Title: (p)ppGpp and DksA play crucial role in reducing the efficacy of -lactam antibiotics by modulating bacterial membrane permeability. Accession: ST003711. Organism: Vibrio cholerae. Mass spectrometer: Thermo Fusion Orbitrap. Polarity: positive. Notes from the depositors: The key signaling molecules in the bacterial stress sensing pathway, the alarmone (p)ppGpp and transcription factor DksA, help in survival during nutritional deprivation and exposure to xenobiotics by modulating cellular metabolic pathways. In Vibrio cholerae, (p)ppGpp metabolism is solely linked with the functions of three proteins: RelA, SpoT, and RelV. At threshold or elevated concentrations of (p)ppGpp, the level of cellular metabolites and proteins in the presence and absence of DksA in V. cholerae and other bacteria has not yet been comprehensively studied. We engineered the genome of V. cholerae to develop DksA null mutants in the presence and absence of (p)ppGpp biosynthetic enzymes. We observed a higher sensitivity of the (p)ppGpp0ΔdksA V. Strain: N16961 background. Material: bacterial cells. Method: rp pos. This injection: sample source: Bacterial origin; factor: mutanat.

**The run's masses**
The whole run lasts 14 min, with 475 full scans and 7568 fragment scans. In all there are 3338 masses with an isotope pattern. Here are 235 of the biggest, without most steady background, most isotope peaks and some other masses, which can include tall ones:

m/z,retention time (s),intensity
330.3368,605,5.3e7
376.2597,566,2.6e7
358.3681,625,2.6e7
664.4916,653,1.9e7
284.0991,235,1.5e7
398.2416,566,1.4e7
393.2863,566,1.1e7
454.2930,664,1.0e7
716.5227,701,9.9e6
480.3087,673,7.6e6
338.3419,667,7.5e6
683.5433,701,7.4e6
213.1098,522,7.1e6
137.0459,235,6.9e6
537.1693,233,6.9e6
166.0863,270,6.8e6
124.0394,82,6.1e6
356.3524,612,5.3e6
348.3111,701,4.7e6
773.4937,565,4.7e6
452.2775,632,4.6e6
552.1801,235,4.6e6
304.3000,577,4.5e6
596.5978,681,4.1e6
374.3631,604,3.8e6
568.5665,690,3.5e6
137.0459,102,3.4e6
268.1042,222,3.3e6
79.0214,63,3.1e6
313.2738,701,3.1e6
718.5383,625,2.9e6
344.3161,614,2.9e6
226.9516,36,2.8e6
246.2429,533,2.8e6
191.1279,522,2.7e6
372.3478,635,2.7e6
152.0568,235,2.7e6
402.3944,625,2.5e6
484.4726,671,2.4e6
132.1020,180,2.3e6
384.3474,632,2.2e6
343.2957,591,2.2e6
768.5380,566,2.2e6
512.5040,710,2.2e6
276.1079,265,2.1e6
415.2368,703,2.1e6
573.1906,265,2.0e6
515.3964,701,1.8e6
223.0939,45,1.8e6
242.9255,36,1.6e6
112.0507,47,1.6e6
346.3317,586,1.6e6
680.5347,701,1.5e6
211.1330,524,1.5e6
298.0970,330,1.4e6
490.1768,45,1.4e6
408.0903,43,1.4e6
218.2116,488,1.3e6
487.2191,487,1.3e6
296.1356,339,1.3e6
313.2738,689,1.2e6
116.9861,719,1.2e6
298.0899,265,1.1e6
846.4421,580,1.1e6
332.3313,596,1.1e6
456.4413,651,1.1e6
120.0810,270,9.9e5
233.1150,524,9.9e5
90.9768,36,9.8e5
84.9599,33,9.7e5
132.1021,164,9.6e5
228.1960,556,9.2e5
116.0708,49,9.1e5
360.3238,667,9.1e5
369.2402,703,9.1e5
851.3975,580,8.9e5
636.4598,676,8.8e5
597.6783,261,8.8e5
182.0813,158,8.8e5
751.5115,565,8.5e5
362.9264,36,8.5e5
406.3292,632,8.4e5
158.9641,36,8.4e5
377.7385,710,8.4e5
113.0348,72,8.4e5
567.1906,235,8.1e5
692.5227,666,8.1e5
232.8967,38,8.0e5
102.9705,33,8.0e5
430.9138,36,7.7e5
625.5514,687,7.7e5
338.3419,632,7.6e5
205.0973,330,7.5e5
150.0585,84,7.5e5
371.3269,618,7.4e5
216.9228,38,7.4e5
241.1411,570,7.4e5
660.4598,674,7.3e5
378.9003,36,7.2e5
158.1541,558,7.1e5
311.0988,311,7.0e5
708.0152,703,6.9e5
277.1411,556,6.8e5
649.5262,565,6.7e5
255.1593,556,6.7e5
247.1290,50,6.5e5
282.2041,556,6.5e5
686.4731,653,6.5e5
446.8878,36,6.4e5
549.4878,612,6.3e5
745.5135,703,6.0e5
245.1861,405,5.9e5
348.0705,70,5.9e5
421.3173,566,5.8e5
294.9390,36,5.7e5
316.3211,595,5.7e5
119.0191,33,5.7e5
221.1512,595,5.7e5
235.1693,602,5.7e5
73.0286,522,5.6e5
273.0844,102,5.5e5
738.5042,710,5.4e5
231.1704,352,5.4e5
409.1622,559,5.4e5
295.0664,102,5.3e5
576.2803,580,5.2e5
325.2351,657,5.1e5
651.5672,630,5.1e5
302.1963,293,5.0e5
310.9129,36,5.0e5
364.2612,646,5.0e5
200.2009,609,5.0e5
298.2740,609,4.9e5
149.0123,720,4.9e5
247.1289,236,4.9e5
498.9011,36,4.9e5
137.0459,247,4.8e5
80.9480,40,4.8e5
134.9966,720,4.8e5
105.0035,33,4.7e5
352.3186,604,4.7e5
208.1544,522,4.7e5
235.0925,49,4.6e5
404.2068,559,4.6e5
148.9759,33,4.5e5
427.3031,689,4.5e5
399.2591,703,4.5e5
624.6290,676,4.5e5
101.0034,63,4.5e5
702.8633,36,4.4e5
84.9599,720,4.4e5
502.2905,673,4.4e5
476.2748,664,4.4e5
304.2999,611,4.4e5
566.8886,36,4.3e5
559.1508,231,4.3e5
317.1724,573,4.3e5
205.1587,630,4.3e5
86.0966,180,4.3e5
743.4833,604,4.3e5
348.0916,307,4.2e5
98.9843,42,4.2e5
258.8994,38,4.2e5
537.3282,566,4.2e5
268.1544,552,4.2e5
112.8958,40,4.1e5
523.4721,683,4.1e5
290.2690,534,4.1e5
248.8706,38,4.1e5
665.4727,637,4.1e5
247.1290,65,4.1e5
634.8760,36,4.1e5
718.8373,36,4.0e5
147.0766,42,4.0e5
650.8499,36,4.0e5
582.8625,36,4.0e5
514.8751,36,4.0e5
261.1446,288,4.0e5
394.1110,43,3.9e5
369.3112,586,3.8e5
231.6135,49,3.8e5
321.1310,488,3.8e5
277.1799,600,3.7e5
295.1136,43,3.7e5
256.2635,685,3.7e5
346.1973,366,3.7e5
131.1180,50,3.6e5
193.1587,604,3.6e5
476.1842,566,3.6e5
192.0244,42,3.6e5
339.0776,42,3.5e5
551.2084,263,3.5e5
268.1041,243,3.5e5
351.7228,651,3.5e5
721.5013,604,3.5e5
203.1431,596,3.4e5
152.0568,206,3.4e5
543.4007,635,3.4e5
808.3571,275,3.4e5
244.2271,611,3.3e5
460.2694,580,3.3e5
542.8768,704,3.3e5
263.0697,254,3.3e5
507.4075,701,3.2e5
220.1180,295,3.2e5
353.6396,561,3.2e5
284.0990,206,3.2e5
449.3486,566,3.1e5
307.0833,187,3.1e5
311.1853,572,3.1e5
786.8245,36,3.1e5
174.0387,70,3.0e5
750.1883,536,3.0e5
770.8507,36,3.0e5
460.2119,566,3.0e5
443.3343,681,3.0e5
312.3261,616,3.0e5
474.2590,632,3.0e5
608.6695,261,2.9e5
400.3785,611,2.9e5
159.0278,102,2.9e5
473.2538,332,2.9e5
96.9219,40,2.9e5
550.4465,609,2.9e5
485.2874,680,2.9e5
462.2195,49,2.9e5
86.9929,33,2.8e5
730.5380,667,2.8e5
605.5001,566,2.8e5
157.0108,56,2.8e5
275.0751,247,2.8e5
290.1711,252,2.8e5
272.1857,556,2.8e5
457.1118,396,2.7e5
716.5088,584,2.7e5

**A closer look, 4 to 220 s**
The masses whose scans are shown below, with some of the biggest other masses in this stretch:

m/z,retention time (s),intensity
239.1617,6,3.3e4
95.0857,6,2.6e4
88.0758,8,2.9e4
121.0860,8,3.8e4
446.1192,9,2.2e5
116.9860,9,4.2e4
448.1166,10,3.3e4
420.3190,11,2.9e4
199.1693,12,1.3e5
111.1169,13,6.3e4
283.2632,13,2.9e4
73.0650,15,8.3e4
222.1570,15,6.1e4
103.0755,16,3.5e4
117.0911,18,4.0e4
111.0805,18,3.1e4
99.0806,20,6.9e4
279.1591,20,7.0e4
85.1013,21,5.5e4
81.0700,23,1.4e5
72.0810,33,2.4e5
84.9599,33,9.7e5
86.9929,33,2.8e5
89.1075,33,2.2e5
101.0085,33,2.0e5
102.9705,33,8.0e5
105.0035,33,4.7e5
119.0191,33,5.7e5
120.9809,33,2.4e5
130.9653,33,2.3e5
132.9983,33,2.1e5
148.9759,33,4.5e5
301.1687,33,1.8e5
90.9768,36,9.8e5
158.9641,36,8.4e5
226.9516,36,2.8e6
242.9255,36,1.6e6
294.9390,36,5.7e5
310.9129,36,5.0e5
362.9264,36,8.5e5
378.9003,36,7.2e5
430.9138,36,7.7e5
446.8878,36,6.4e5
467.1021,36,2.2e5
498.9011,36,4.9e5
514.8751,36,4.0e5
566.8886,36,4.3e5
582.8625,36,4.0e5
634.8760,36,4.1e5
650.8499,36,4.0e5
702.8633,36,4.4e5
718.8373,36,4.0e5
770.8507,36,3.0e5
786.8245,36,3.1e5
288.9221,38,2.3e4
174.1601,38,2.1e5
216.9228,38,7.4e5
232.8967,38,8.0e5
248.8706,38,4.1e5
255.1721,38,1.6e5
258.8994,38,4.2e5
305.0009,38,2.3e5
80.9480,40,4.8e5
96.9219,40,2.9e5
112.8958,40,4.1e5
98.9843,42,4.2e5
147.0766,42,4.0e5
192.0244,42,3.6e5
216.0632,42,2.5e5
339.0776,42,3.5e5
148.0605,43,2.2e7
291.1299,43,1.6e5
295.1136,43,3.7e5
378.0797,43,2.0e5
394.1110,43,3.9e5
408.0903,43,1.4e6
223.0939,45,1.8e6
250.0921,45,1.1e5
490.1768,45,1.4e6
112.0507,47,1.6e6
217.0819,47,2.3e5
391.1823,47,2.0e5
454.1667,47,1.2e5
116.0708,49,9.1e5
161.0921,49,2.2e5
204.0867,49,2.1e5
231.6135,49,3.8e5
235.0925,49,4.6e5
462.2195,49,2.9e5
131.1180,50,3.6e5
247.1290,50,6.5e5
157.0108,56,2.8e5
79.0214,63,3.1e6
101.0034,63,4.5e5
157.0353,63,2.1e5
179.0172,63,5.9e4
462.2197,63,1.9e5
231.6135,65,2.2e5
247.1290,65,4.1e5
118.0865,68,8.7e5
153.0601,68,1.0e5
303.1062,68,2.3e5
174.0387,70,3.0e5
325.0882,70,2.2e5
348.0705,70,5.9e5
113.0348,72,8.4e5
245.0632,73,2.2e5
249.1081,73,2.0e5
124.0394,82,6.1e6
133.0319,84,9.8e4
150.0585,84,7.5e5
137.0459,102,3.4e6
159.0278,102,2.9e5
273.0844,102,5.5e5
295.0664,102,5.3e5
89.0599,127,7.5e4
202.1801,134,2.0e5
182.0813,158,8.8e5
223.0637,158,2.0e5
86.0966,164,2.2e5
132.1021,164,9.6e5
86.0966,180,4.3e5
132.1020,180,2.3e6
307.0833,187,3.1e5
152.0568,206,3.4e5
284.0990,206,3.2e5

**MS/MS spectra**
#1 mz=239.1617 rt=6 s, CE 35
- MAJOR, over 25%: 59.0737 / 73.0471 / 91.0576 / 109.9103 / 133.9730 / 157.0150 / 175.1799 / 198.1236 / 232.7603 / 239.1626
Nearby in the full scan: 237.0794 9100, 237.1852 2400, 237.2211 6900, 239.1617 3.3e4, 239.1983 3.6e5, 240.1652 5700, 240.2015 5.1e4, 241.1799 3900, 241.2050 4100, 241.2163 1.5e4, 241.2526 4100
Likely siloxane background ion. A better scan would help confirm this. Estimated probability 0.93. The spectrum may be mixed.

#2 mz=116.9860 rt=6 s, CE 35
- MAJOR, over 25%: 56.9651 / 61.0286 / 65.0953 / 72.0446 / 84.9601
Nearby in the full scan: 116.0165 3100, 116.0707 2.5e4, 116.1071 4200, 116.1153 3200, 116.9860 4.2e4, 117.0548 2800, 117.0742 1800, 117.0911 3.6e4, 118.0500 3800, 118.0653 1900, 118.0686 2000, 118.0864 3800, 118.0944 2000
Likely inorganic or metal-containing ion. A better scan would help confirm this. Estimated probability 0.78.

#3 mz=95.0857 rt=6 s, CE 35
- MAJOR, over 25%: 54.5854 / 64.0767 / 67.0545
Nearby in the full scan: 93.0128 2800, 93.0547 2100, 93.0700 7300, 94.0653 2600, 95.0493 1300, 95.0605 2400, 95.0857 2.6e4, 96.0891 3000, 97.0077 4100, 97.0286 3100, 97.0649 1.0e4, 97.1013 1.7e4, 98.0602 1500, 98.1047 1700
The ion is C7H11+. A better scan would help confirm this. Much of the strong signal is not assigned to this ion.

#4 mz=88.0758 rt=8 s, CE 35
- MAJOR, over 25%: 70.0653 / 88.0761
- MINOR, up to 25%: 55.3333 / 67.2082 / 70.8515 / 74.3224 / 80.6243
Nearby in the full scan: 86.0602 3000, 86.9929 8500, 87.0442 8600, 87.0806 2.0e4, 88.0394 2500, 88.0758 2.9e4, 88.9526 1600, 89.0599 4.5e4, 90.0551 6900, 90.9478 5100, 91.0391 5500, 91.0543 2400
The ion is C4H10NO+. A better scan would help confirm this.

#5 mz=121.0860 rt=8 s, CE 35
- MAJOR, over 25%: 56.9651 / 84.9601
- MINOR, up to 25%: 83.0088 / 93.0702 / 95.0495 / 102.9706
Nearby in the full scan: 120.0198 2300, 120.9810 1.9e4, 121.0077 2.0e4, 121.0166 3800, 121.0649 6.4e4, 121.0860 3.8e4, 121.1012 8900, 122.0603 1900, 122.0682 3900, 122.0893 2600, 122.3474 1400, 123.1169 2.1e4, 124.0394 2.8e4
The ion is C5H13O3+. This ion alone may not settle the call. Much of the strong signal is not assigned to this ion. The spectrum may be mixed.

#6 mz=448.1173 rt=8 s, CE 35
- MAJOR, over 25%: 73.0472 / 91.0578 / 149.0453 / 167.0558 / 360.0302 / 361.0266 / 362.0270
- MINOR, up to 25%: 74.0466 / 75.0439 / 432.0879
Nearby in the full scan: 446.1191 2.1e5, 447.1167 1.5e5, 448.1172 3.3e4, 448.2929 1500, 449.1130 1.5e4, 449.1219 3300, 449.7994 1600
Likely metal adduct ion. Estimated probability 0.89.

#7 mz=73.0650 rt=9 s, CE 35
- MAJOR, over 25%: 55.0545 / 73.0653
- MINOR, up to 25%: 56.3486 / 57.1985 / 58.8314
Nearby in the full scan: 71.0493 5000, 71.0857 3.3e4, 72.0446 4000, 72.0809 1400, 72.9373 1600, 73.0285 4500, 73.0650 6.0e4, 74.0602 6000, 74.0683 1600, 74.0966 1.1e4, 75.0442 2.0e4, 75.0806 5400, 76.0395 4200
The ion is C4H9O+. A better scan would help confirm this. Estimated probability 0.98.
Chance of each structure for C4H8O [M+H]+:
0.13 2-methylpropanal, CC(C)C=O
0.07 Butanone, CCC(C)=O
0.03 Butanal, CCCC=O
0.77 other
Peak assignments:
55.0545: C4H7+ (H2O lost)
73.0653: precursor

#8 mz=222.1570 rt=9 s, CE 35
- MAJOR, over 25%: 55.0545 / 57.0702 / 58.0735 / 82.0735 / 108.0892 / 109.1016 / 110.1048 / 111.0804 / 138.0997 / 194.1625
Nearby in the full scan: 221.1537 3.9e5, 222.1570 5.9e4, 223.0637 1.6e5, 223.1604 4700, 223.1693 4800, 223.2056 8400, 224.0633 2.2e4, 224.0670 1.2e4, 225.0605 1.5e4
The ion is C14H21O2+. The selected precursor is its M+1 isotope peak.

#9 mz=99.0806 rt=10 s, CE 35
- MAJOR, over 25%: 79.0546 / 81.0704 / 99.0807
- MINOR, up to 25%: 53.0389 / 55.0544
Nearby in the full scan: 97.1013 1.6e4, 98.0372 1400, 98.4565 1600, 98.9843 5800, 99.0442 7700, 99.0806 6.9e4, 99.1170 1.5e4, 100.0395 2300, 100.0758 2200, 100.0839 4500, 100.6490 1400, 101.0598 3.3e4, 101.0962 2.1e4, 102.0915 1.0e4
Ion C6H11O+, likely [M+H]+ of C6H10O; structure open. Estimated probability 0.78.
Chance of each structure for C6H10O [M+H]+:
0.21 Cyclohexanone, O=C1CCCCC1
0.08 3-methylcyclopentanone, CC1CCC(=O)C1
0.07 4-hexen-3-one, CC=CC(=O)CC
0.64 other
Peak assignments:
53.0389: C4H5+ (C2H6O lost)
55.0544: C4H7+ (C2H4O lost)
81.0704: C6H9+ (H2O lost)
99.0807: precursor

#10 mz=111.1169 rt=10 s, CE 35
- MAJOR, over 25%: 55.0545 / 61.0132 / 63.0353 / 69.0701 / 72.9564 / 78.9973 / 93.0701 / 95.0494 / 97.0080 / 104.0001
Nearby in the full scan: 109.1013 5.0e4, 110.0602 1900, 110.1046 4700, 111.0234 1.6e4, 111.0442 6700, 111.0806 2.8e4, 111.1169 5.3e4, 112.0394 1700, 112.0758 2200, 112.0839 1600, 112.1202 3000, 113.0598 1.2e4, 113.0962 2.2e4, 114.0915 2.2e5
The ion is C8H15+. Much of the strong signal is not assigned to this ion.

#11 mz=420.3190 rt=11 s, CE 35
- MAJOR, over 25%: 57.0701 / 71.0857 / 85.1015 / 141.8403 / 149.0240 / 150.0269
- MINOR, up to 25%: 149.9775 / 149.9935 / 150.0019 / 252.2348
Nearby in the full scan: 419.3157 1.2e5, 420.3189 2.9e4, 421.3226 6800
The ion is C26H43O4+. The selected precursor is its M+1 isotope peak.

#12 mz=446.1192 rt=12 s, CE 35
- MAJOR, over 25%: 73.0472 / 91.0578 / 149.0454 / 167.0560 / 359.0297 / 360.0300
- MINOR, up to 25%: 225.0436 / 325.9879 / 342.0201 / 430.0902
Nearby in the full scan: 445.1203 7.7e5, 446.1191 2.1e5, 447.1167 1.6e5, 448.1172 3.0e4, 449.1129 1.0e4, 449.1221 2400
Likely siloxane background ion. Estimated probability 0.95.

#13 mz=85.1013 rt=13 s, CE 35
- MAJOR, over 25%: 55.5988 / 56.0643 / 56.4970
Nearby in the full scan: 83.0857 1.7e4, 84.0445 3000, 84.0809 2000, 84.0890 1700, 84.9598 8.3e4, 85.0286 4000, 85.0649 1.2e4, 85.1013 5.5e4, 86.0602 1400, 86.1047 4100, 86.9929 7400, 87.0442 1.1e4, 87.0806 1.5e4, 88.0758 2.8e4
Best ion formula, uncertain: C6H13+. A better scan would help confirm this. Much of the strong signal is not assigned to this ion. The spectrum may be mixed.

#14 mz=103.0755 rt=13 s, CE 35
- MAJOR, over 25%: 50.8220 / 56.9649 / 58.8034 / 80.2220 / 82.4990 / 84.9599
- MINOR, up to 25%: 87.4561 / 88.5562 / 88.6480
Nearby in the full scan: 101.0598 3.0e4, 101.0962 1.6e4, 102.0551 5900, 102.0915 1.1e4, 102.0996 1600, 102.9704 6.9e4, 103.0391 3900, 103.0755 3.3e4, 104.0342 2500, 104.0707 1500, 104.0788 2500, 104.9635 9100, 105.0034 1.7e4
The ion is C5H11O2+. A better scan would help confirm this. Much of the strong signal is not assigned to this ion. The spectrum may be mixed.

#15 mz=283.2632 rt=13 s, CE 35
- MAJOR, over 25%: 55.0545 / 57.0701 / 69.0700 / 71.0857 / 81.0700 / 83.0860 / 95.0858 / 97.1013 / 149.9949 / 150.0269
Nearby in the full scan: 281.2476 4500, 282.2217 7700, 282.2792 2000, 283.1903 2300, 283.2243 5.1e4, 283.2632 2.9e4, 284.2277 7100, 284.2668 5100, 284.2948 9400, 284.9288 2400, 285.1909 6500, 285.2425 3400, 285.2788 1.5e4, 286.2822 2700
The ion is C18H35O2+. Estimated probability 0.99.
Peak assignments:
55.0545: C4H7+
57.0701: C4H9+
69.0700: C5H9+
71.0857: C5H11+
81.0700: C6H9+
83.0860: C6H11+
95.0858: C7H11+
97.1013: C7H13+

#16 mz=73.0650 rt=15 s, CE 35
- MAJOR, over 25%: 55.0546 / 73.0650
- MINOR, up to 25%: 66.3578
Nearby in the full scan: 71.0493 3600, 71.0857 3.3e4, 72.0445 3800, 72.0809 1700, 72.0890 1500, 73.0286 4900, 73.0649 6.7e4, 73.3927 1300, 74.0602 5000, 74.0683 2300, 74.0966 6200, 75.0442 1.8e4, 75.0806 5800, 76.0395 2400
The ion is C4H9O+. A better scan would help confirm this. Estimated probability 0.98.
Chance of each structure for C4H8O [M+H]+:
0.13 2-methylpropanal, CC(C)C=O
0.13 Butanone, CCC(C)=O
0.04 Butanal, CCCC=O
0.70 other
Peak assignments:
55.0546: C4H7+ (H2O lost)
73.0650: precursor

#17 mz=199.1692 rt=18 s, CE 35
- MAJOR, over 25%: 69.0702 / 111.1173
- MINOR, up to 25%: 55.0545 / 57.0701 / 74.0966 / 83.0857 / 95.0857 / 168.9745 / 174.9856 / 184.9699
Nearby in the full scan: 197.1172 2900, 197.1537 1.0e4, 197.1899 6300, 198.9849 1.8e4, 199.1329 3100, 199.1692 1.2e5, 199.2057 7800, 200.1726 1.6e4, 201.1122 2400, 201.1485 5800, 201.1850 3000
Ion C12H23O2+, likely [M+H]+ of C12H22O2; structure open. Estimated probability 0.87.
Peak assignments:
55.0545: C4H7+
57.0701: C4H9+
69.0702: C5H9+
83.0857: C6H11+
111.1173: C8H15+ (C4H8O2 lost)

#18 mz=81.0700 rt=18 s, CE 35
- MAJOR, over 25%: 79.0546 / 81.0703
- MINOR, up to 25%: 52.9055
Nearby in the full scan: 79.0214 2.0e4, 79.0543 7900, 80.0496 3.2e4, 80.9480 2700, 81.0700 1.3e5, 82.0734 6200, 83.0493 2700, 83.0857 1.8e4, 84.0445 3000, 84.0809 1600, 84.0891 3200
The ion is C6H9+. A better scan would help confirm this.

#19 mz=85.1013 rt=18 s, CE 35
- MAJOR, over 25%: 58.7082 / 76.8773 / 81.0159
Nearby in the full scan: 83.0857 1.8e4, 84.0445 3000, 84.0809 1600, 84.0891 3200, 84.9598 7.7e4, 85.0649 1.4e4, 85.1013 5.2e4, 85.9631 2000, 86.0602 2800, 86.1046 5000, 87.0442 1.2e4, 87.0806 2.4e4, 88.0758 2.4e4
The ion is C6H13+. A better scan would help confirm this. Much of the strong signal is not assigned to this ion. The spectrum may be mixed.

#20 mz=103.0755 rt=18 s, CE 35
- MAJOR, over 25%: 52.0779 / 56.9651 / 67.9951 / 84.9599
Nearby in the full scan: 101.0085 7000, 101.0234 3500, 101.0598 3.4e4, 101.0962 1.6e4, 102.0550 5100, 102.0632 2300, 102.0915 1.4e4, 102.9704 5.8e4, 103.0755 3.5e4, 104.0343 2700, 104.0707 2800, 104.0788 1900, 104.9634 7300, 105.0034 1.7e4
Ion C5H11O2+, likely [M+H]+ of C5H10O2; structure open. Much of the strong signal is not assigned to this ion. The spectrum may be mixed.

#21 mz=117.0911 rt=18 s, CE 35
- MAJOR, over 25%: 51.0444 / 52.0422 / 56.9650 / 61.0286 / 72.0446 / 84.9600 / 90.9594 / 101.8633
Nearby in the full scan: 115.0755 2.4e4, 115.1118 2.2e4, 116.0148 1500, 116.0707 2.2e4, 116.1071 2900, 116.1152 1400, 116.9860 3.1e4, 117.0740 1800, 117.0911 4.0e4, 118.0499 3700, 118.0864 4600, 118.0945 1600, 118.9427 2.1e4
Ion C6H13O2+, likely [M+H]+ of C6H12O2; structure open. Much of the strong signal is not assigned to this ion.

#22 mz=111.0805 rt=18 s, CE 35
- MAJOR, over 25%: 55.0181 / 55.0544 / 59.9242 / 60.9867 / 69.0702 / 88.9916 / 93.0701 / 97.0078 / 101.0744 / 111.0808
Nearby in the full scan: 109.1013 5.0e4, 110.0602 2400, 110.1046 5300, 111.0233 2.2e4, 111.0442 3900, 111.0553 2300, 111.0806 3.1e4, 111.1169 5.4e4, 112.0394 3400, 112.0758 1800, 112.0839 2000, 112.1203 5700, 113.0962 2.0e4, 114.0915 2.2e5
The ion is C7H11O+. Estimated probability 0.91. The spectrum may be mixed.
Chance of each structure for C7H10O [M+H]+:
0.17 3-methylidenecyclohexan-1-one, C=C1CCCC(=O)C1
0.09 1-(3-methylcyclobut-2-en-1-yl)ethanone, CC(=O)C1C=C(C)C1
0.08 3-ethenylpent-4-en-2-one, C=CC(C=C)C(C)=O
0.66 other
Peak assignments:
55.0181: C3H3O+ (C4H8 lost)
55.0544: C4H7+ (C3H4O lost)
69.0702: C5H9+ (C2H2O lost)
93.0701: C7H9+ (H2O lost)
111.0808: precursor

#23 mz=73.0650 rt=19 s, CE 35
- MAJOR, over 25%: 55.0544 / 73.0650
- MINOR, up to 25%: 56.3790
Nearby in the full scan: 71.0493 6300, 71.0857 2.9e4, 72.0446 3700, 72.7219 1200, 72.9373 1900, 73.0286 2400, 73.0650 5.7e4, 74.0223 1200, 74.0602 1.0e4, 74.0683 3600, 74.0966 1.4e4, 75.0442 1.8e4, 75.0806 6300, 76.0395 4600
Ion C4H9O+, likely [M+H]+ of C4H8O; structure open. Estimated probability 0.90. Likely class: Organooxygen compounds. A better scan would help confirm this.
Chance of each structure for C4H8O [M+H]+:
0.23 2-methylpropanal, CC(C)C=O
0.06 3-Buten-1-ol, C=CCCO
0.06 Cyclobutanol, OC1CCC1
0.05 Butanone, CCC(C)=O
0.60 other
Peak assignments:
55.0544: C4H7+ (H2O lost)
73.0650: precursor

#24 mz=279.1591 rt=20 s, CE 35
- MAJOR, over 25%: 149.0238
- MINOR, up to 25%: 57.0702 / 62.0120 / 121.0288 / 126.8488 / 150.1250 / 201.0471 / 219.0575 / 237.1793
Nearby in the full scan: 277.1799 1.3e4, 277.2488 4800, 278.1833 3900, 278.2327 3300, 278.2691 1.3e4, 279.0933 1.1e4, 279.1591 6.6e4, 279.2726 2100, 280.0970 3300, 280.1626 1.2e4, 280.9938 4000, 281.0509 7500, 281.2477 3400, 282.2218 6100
[M+H]+ of C16H22O4; probably Dibutyl phthalate, CCCCOC(=O)c1ccccc1C(=O)OCCCC or a near isomer. Estimated probability 0.82. Likely class: Benzene and substituted derivatives.
Peak assignments:
57.0702: C4H9+
121.0288: C7H5O2+
149.0238: C8H5O3+

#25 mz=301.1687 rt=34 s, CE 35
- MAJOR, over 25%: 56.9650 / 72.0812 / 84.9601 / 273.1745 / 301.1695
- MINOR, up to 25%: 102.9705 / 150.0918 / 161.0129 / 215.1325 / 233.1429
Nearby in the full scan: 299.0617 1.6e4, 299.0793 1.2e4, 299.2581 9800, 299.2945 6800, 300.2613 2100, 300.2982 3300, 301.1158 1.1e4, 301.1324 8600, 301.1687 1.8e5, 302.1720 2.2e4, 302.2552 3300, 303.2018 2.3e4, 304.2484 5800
Likely calcium adduct ion: CaC14H29O4+. Estimated probability 0.53.

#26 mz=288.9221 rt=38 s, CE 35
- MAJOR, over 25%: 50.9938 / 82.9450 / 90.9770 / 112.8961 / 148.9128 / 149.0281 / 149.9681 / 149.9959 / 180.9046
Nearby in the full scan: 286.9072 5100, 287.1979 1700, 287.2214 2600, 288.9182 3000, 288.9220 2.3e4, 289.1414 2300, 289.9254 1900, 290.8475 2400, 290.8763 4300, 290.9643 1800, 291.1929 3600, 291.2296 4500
Likely inorganic or metal-containing ion. Estimated probability 0.65.

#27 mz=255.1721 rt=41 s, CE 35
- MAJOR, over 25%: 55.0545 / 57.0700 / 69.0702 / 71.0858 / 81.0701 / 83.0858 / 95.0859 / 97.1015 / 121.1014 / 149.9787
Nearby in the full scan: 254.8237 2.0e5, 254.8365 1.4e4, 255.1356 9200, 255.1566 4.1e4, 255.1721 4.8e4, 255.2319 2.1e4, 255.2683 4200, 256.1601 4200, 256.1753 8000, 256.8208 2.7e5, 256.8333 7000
Ion C13H28KO2+, likely [M+K]+ of C13H28O2; structure open. This ion alone may not settle the call. Estimated probability 0.90.
Peak assignments:
55.0545: C4H7+
57.0700: C4H9+
69.0702: C5H9+
71.0858: C5H11+
81.0701: C6H9+
83.0858: C6H11+
95.0859: C7H11+
97.1015: C7H13+

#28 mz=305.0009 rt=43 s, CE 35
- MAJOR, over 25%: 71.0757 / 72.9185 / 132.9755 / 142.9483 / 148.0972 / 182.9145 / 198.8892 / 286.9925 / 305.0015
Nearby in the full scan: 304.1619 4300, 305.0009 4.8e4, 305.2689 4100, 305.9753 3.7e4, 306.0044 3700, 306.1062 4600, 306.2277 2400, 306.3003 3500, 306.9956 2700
Likely inorganic or metal-containing ion. Estimated probability 0.65.

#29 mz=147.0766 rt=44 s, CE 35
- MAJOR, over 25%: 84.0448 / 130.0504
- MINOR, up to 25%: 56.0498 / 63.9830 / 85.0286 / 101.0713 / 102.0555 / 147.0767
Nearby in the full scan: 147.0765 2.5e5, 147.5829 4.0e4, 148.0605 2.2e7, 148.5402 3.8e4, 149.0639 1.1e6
Glutamine, C5H10N2O3, [M+H]+, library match (level 2). SMILES N=C(O)CCC(N)C(=O)O. Belongs to Organic acids and derivatives / Carboxylic acids and derivatives.
Peak assignments:
56.0498: C3H6N+ (C2H5NO3 lost)
84.0448: C4H6NO+ (CH5NO2 lost)
85.0286: C4H5O2+ (CH6N2O lost)
101.0713: C4H9N2O+ (CH2O2 lost)
102.0555: C4H8NO2+ (CH3NO lost)
130.0504: C5H8NO3+ (NH3 lost)
147.0767: precursor

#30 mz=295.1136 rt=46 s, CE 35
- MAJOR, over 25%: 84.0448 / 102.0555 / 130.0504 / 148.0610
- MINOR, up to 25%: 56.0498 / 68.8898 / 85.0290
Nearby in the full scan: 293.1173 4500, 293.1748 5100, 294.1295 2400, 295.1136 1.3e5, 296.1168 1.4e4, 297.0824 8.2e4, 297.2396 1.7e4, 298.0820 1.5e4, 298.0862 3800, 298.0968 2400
The ion is C10H19N2O8+. Estimated probability 1.00. Likely class: Carboxylic acids and derivatives.
Peak assignments:
84.0448: C4H6NO+
102.0555: C4H8NO2+
130.0504: C5H8NO3+
148.0610: C5H10NO4+

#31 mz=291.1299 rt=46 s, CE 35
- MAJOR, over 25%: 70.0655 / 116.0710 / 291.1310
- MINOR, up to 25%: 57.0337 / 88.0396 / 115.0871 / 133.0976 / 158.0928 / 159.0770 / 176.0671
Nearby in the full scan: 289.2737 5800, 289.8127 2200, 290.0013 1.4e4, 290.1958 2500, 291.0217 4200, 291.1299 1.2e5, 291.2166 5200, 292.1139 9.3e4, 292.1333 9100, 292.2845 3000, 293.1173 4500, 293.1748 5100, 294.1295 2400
[M+H]+ of C10H18N4O6. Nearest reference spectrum Argininosuccinic acid, N=C(NCCCC(N)C(=O)O)NC(CC(=O)O)C(=O)O; the fit is partial, so an isomer is as likely. (Carboxylic acids and derivatives).
Peak assignments:
70.0655: C4H8N+
88.0396: C3H6NO2+
115.0871: C5H11N2O+
116.0710: C5H10NO2+
133.0976: C5H13N2O2+
159.0770: C6H11N2O3+
176.0671: C5H10N3O4+
291.1310: precursor

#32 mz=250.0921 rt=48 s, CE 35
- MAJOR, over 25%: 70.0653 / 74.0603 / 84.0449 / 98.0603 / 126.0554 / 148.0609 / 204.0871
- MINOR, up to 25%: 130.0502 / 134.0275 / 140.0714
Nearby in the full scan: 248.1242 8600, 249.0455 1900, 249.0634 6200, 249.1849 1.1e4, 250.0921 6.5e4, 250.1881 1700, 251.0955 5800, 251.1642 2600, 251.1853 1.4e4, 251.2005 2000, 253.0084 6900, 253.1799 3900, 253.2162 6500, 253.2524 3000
The ion is C9H16NO7+. Estimated probability 0.91.
Peak assignments:
70.0653: C4H8N+
74.0603: C3H8NO+
84.0449: C4H6NO+
98.0603: C5H8NO+
126.0554: C6H8NO2+
130.0502: C5H8NO3+
140.0714: C7H10NO2+
148.0609: C5H10NO4+
204.0871: C8H14NO5+ (CH2O2 lost)

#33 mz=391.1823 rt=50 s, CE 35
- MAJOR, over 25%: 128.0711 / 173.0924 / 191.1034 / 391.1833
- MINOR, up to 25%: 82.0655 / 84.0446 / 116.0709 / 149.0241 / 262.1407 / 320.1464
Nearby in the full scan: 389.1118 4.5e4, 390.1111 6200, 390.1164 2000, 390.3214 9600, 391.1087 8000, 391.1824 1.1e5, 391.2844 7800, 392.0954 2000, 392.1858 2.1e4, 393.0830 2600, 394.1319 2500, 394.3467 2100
Ion C15H27N4O8+, likely [M+H]+ of C15H26N4O8; structure open. Estimated probability 0.98. Likely class: Carboxylic acids and derivatives.
Chance of each structure for C15H26N4O8 [M+H]+:
0.48 alanyl-gamma-glutamyl-meso-diaminopimelic acid, CC(N)C(=O)NC(CCC(=O)NC(CCCC(N)C(=O)O)C(=O)O)C(=O)O
0.07 CC(NC(=O)C(CCCC(N)C(=O)O)NC(=O)CCC(N)C(=O)O)C(=O)O
0.45 other
Peak assignments:
82.0655: C5H8N+
84.0446: C4H6NO+
116.0709: C5H10NO2+
128.0711: C6H10NO2+
149.0241: C8H5O3+
173.0924: C7H13N2O3+
191.1034: C7H15N2O4+
262.1407: C10H20N3O5+
320.1464: C12H22N3O7+ (C3H5NO lost)
391.1833: precursor

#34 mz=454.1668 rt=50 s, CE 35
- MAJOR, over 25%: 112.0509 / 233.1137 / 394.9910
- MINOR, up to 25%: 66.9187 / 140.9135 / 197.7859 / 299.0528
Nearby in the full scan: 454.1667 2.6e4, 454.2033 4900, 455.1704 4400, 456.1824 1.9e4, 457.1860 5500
Small ions: 112.0509 C4H6N3O+. Ranked ion formulas (unconfirmed): C16H28N3O12+, score 0.34. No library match.

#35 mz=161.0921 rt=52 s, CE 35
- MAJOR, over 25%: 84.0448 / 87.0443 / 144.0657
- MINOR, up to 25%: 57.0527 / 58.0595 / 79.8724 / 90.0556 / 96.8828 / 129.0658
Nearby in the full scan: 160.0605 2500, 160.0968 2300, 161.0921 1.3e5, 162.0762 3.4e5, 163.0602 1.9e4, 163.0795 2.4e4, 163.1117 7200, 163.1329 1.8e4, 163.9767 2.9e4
The ion is C6H13N2O3+. Estimated probability 0.99.
Peak assignments:
84.0448: C4H6NO+ (C2H7NO2 lost)
87.0443: C4H7O2+ (C2H6N2O lost)
90.0556: C3H8NO2+ (C3H5NO lost)
129.0658: C5H9N2O2+ (CH4O lost)
144.0657: C6H10NO3+ (NH3 lost)

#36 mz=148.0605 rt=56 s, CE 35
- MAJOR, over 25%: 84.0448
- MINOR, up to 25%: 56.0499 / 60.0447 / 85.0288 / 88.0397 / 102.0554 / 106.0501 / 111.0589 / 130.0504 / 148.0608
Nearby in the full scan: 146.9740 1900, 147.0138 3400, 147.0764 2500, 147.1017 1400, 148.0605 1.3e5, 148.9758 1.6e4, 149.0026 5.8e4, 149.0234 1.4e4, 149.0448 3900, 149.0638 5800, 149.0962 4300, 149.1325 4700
Neutral formula C5H9NO4 ([M+H]+); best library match glutamic acid, SMILES NC(CCC(=O)O)C(=O)O. A positional isomer or stereoisomer could give the same spectrum. Belongs to Organic acids and derivatives > Carboxylic acids and derivatives.
Peak assignments:
56.0499: C3H6N+ (C2H4O4 lost)
84.0448: C4H6NO+ (CH2O2 + H2O lost)
85.0288: C4H5O2+ (CH5NO2 lost)
102.0554: C4H8NO2+ (CH2O2 lost)
130.0504: C5H8NO3+ (H2O lost)
148.0608: precursor

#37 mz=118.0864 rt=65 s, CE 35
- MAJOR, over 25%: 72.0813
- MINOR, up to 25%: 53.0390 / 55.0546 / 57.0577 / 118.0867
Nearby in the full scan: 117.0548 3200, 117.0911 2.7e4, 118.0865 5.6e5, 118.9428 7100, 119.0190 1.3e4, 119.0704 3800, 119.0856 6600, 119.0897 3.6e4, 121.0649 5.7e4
The ion is C5H12NO2+. Estimated probability 1.00. Likely class: Carboxylic acids and derivatives.
Peak assignments:
55.0546: C4H7+ (CH5NO2 lost)
72.0813: C4H10N+ (CH2O2 lost)
118.0867: precursor

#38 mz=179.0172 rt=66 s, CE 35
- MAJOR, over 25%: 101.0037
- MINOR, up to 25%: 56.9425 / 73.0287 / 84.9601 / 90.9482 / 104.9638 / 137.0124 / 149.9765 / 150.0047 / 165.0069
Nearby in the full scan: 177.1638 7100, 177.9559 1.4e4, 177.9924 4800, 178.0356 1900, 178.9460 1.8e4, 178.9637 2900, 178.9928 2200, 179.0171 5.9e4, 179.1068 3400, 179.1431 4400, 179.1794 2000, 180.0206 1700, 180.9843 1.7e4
The ion is C4H12NaO2S2+. This ion alone may not settle the call. Estimated probability 0.96.
Peak assignments:
73.0287: C3H5O2+
101.0037: C2H6NaOS+ (C2H6OS lost)

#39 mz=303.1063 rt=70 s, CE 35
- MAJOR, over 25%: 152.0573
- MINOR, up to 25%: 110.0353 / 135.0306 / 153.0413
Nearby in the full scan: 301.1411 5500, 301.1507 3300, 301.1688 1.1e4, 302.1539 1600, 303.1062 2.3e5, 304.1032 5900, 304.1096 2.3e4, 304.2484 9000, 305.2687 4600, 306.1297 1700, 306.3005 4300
The ion is C10H11N10O2+. Estimated probability 0.92. Likely class: Imidazopyrimidines.
Peak assignments:
135.0306: C5H3N4O+
152.0573: C5H6N5O+
153.0413: C5H5N4O2+

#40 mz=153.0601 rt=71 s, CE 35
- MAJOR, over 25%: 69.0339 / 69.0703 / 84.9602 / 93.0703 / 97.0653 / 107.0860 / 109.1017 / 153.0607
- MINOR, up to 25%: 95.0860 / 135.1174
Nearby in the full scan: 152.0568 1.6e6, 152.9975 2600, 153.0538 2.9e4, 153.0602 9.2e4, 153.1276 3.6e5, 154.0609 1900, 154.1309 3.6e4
Best ion formula, uncertain: C5H6N5O+. The selected precursor is its M+1 isotope peak. The spectrum may be mixed.

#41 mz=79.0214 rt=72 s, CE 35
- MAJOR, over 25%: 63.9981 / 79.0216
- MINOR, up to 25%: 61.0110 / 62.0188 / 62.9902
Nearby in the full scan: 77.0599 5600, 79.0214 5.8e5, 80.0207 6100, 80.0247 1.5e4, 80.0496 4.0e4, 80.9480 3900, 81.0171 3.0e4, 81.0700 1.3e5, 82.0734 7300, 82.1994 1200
[M+H]+ of C2H6OS: Dimethyl sulfoxide, C[S+](C)[O-]. Estimated probability 0.90.
Chance of each structure for C2H6OS [M+H]+:
0.90 Dimethyl sulfoxide, C[S+](C)[O-]
0.10 other
Peak assignments:
61.0110: C2H5S+ (H2O lost)
62.9902: CH3OS+ (CH4 lost)
79.0216: precursor

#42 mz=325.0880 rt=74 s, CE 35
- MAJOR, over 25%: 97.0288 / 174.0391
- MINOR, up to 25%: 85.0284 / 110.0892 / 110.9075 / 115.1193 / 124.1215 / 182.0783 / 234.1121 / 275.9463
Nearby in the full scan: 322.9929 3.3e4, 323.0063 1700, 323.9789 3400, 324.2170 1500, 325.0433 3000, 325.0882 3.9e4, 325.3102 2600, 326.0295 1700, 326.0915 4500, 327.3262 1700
Likely guanine, Nc1nc(O)c2[nH]cnc2n1 (C5H5N5O, [2M+Na]+). Estimated probability 0.82. Likely class: Imidazopyrimidines. This ion alone may not settle the call.
Peak assignments:
174.0391: C5H5N5NaO+

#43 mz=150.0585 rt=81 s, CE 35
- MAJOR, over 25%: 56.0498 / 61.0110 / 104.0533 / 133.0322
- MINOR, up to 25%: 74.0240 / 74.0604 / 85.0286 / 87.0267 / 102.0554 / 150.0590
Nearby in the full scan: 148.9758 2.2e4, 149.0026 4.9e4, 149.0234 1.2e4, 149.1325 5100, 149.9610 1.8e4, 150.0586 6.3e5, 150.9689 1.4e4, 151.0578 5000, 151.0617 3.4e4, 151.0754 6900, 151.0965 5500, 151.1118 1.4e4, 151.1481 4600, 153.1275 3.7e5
Putatively Methionine (C5H11NO2S, [M+H]+): OC(=O)C(N)CCSC. (Organic acids and derivatives > Carboxylic acids and derivatives).
Peak assignments:
56.0498: C3H6N+ (C2H6O2S lost)
61.0110: C2H5S+ (C3H7NO2 lost)
74.0240: C2H4NO2+ (C3H8S lost)
74.0604: C3H8NO+ (C2H4OS lost)
85.0286: C4H5O2+
87.0267: C4H7S+ (CH5NO2 lost)
102.0554: C4H8NO2+ (CH4S lost)
104.0533: C4H10NS+ (CH2O2 lost)
133.0322: C5H9O2S+ (NH3 lost)
150.0590: precursor

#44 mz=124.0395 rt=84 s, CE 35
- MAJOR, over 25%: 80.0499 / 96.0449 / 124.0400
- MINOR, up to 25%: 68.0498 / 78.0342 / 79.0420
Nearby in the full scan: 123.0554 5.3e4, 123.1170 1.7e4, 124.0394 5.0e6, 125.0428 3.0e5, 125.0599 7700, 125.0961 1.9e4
The ion is C6H6NO2+. Estimated probability 1.00. Likely class: Pyridines and derivatives.
Peak assignments:
68.0498: C4H6N+ (C2O2 lost)
80.0499: C5H6N+ (CO2 lost)
96.0449: C5H6NO+ (CO lost)
124.0400: precursor

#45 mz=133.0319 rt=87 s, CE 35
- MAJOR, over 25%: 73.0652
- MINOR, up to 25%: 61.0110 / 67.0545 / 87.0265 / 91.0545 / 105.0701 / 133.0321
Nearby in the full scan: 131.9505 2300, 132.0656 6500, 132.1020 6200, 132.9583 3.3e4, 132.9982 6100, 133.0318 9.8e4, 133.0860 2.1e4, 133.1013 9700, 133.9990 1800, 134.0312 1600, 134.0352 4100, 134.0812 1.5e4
Elutes with scan 43, and the two masses fit one molecule, C5H11NO2S, as [M+H]+ there and [M+H-NH3]+ here. The ion is then C5H9O2S+.
Peak assignments:
61.0110: C2H5S+ (C3H4O2 lost)
67.0545: C5H7+ (H2O2S lost)
73.0652: C4H9O+ (COS lost)
87.0265: C4H7S+ (CH2O2 lost)
133.0321: precursor

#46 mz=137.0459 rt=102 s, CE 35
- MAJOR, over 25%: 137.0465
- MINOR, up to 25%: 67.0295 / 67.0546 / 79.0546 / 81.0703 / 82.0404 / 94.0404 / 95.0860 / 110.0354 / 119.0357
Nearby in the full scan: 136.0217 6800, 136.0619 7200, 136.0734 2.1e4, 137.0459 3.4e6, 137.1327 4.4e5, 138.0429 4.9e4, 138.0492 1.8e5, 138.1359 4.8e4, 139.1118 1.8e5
Putatively Hypoxanthine (C5H4N4O, [M+H]+): O=c1[nH]cnc2[nH]cnc12. Compound class: Organoheterocyclic compounds / Imidazopyrimidines.
Peak assignments:
67.0295: C3H3N2+ (C2H2N2O lost)
82.0404: C3H4N3+ (C2HNO lost)
94.0404: C4H4N3+ (HNCO lost)
110.0354: C4H4N3O+ (HCN lost)
119.0357: C5H3N4+ (H2O lost)
137.0465: precursor

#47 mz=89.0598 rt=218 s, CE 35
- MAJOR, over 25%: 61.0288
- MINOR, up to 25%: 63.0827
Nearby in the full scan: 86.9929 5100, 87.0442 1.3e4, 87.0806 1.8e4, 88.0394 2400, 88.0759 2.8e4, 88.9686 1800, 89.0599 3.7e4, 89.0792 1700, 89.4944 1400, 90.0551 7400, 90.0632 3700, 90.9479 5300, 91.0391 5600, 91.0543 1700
Likely Ethyl acetate, CCOC(C)=O (C4H8O2, [M+H]+). A better scan would help confirm this. Estimated probability 0.76.
Chance of each structure for C4H8O2 [M+H]+:
0.76 Ethyl acetate, CCOC(C)=O
0.24 other
Peak assignments:
61.0288: C2H5O2+ (C2H4 lost)

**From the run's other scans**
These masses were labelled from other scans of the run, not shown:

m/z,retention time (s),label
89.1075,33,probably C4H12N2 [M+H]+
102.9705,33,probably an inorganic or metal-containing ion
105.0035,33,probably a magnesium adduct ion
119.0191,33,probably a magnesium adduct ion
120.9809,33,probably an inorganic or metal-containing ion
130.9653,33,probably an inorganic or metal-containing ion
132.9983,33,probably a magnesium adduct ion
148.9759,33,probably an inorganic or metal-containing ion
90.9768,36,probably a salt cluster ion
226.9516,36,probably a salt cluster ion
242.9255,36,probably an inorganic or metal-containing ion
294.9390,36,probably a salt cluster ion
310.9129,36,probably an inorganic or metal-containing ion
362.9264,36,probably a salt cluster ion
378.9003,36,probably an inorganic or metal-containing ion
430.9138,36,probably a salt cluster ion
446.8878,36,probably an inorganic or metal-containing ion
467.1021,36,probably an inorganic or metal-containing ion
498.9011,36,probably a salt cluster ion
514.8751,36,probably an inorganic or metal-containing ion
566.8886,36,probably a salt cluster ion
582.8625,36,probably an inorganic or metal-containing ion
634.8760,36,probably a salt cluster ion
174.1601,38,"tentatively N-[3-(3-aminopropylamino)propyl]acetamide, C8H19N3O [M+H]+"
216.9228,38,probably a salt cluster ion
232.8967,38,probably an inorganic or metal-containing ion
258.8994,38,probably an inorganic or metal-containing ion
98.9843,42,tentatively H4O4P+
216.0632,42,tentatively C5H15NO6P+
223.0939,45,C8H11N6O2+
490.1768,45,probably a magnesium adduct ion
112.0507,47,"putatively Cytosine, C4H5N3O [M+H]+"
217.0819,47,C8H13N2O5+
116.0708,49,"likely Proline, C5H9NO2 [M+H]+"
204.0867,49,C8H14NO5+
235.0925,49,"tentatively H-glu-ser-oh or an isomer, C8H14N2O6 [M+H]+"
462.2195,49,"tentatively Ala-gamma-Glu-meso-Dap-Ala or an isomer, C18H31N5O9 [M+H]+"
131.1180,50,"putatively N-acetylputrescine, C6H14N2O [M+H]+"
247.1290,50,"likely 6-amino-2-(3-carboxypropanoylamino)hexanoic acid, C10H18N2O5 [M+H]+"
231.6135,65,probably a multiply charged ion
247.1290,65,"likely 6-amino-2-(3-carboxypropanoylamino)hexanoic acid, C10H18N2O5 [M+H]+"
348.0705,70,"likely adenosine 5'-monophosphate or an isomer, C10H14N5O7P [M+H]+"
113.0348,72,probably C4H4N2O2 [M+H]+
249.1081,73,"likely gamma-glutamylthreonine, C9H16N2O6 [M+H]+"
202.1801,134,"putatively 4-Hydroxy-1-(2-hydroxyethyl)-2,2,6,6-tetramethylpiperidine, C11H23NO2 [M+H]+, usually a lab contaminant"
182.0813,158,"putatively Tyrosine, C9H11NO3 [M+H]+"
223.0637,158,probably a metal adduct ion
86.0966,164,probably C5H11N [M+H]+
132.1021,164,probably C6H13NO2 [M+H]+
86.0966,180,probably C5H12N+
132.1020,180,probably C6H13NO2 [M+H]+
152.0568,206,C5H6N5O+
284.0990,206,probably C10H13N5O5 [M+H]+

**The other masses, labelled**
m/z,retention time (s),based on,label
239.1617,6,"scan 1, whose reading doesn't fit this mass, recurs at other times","unknown (perhaps background, or a peak's tail)"
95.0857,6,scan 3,probably C7H11+ (the spectrum may be mixed)
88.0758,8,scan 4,probably C4H10NO+
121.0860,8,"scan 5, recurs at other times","probably C5H13O3+ (the spectrum may be mixed) (perhaps background, or a peak's tail)"
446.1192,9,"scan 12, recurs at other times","probably a siloxane background ion (perhaps background, or a peak's tail)"
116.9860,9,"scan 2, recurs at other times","probably an inorganic or metal-containing ion (perhaps background, or a peak's tail)"
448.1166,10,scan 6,probably a metal adduct ion
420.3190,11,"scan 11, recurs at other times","perhaps an isotope peak of C26H43O4+ (perhaps background, or a peak's tail)"
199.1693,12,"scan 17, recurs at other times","probably C12H22O2 [M+H]+ (perhaps background, or a peak's tail)"
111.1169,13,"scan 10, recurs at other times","probably C8H15+ (the spectrum may be mixed) (perhaps background, or a peak's tail)"
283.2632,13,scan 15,C18H35O2+
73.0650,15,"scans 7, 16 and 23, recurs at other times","probably C4H8O [M+H]+ (perhaps background, or a peak's tail)"
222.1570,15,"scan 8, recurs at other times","perhaps an isotope peak of C14H21O2+ (perhaps background, or a peak's tail)"
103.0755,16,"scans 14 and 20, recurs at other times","probably C5H10O2 [M+H]+ (the spectrum may be mixed) (perhaps background, or a peak's tail)"
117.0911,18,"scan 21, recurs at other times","probably C6H12O2 [M+H]+ (the spectrum may be mixed) (perhaps background, or a peak's tail)"
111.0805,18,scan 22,C7H11O+ (the spectrum may be mixed)
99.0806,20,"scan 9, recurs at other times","probably C6H10O [M+H]+ (perhaps background, or a peak's tail)"
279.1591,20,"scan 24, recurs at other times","likely Dibutyl phthalate or an isomer, C16H22O4 [M+H]+, usually a lab contaminant (perhaps background, or a peak's tail)"
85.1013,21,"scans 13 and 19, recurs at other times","tentatively C6H13+ (the spectrum may be mixed) (perhaps background, or a peak's tail)"
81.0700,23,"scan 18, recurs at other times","probably C6H9+ (perhaps background, or a peak's tail)"
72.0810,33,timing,probably [M+H-NH3]+ of the molecule that gives 89.1075 (C4H12N2)
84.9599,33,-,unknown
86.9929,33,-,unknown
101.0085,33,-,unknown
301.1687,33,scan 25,probably a calcium adduct ion
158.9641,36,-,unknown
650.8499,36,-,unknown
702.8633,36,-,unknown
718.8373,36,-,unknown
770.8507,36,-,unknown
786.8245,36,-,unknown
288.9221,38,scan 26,probably an inorganic or metal-containing ion
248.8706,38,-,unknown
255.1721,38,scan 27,probably C13H28O2 [M+K]+
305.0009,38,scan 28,probably an inorganic or metal-containing ion
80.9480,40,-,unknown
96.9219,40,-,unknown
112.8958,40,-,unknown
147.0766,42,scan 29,"putatively Glutamine, C5H10N2O3 [M+H]+"
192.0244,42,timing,probably [M+2Na-H]+ of the molecule that gives 148.0605 (putatively glutamic acid)
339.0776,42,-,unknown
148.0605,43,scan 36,"putatively glutamic acid, C5H9NO4 [M+H]+"
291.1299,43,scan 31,"tentatively Argininosuccinic acid or an isomer, C10H18N4O6 [M+H]+"
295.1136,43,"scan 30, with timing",probably [2M+H]+ of the molecule that gives 148.0605 (putatively glutamic acid)
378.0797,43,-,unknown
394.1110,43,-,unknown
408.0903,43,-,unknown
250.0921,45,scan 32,C9H16NO7+
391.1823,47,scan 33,probably C15H26N4O8 [M+H]+
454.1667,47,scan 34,unknown
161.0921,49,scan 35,C6H13N2O3+
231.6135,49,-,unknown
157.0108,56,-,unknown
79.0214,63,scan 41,"Dimethyl sulfoxide, C2H6OS [M+H]+, usually a lab contaminant"
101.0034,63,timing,"probably [M+Na]+ of the molecule that gives 79.0214 (Dimethyl sulfoxide), usually a lab contaminant"
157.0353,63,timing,"probably [2M+H]+ of the molecule that gives 79.0214 (Dimethyl sulfoxide), usually a lab contaminant"
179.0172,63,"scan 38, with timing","probably [2M+Na]+ of the molecule that gives 79.0214 (Dimethyl sulfoxide), usually a lab contaminant"
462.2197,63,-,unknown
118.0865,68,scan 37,C5H12NO2+
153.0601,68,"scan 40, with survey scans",probably an isotope peak of 152.0568
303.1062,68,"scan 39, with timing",probably [2M+H]+ of the molecule that gives 325.0882 (likely guanine)
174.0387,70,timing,probably [M+Na]+ of the molecule that gives 325.0882 (likely guanine)
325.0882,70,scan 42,"likely guanine, C5H5N5O [2M+Na]+"
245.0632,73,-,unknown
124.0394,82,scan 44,C6H6NO2+
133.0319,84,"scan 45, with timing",probably [M+H-NH3]+ of the molecule that gives 150.0585 (putatively Methionine)
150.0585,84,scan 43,"putatively Methionine, C5H11NO2S [M+H]+"
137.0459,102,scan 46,"putatively Hypoxanthine, C5H4N4O [M+H]+"
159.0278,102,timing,probably [M+Na]+ of the molecule that gives 137.0459 (putatively Hypoxanthine)
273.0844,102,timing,probably [2M+H]+ of the molecule that gives 137.0459 (putatively Hypoxanthine)
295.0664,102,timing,probably [2M+Na]+ of the molecule that gives 137.0459 (putatively Hypoxanthine)
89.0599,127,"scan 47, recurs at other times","likely Ethyl acetate, C4H8O2 [M+H]+, usually a lab contaminant (perhaps background, or a peak's tail)"
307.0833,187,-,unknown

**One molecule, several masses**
- At 33 s, 2 masses probably come from one molecule, C4H12N2: 89.1075 [M+H]+ and 72.0810 [M+H-NH3]+.
- At 43 s, 3 masses probably come from one molecule, putatively glutamic acid (C5H9NO4): 148.0605 [M+H]+, 192.0244 [M+2Na-H]+ and 295.1136 [2M+H]+.
- At 63 s, 4 masses probably come from one molecule, Dimethyl sulfoxide (C2H6OS), usually a lab contaminant: 79.0214 [M+H]+, 101.0034 [M+Na]+, 157.0353 [2M+H]+ and 179.0172 [2M+Na]+.
- At 70 s, 3 masses probably come from one molecule, likely guanine (C5H5N5O): 325.0882 [2M+Na]+, 174.0387 [M+Na]+ and 303.1062 [2M+H]+.
- At 84 s, 2 masses probably come from one molecule, putatively Methionine (C5H11NO2S): 150.0585 [M+H]+ and 133.0319 [M+H-NH3]+.
- At 102 s, 4 masses probably come from one molecule, putatively Hypoxanthine (C5H4N4O): 137.0459 [M+H]+, 159.0278 [M+Na]+, 273.0844 [2M+H]+ and 295.0664 [2M+Na]+.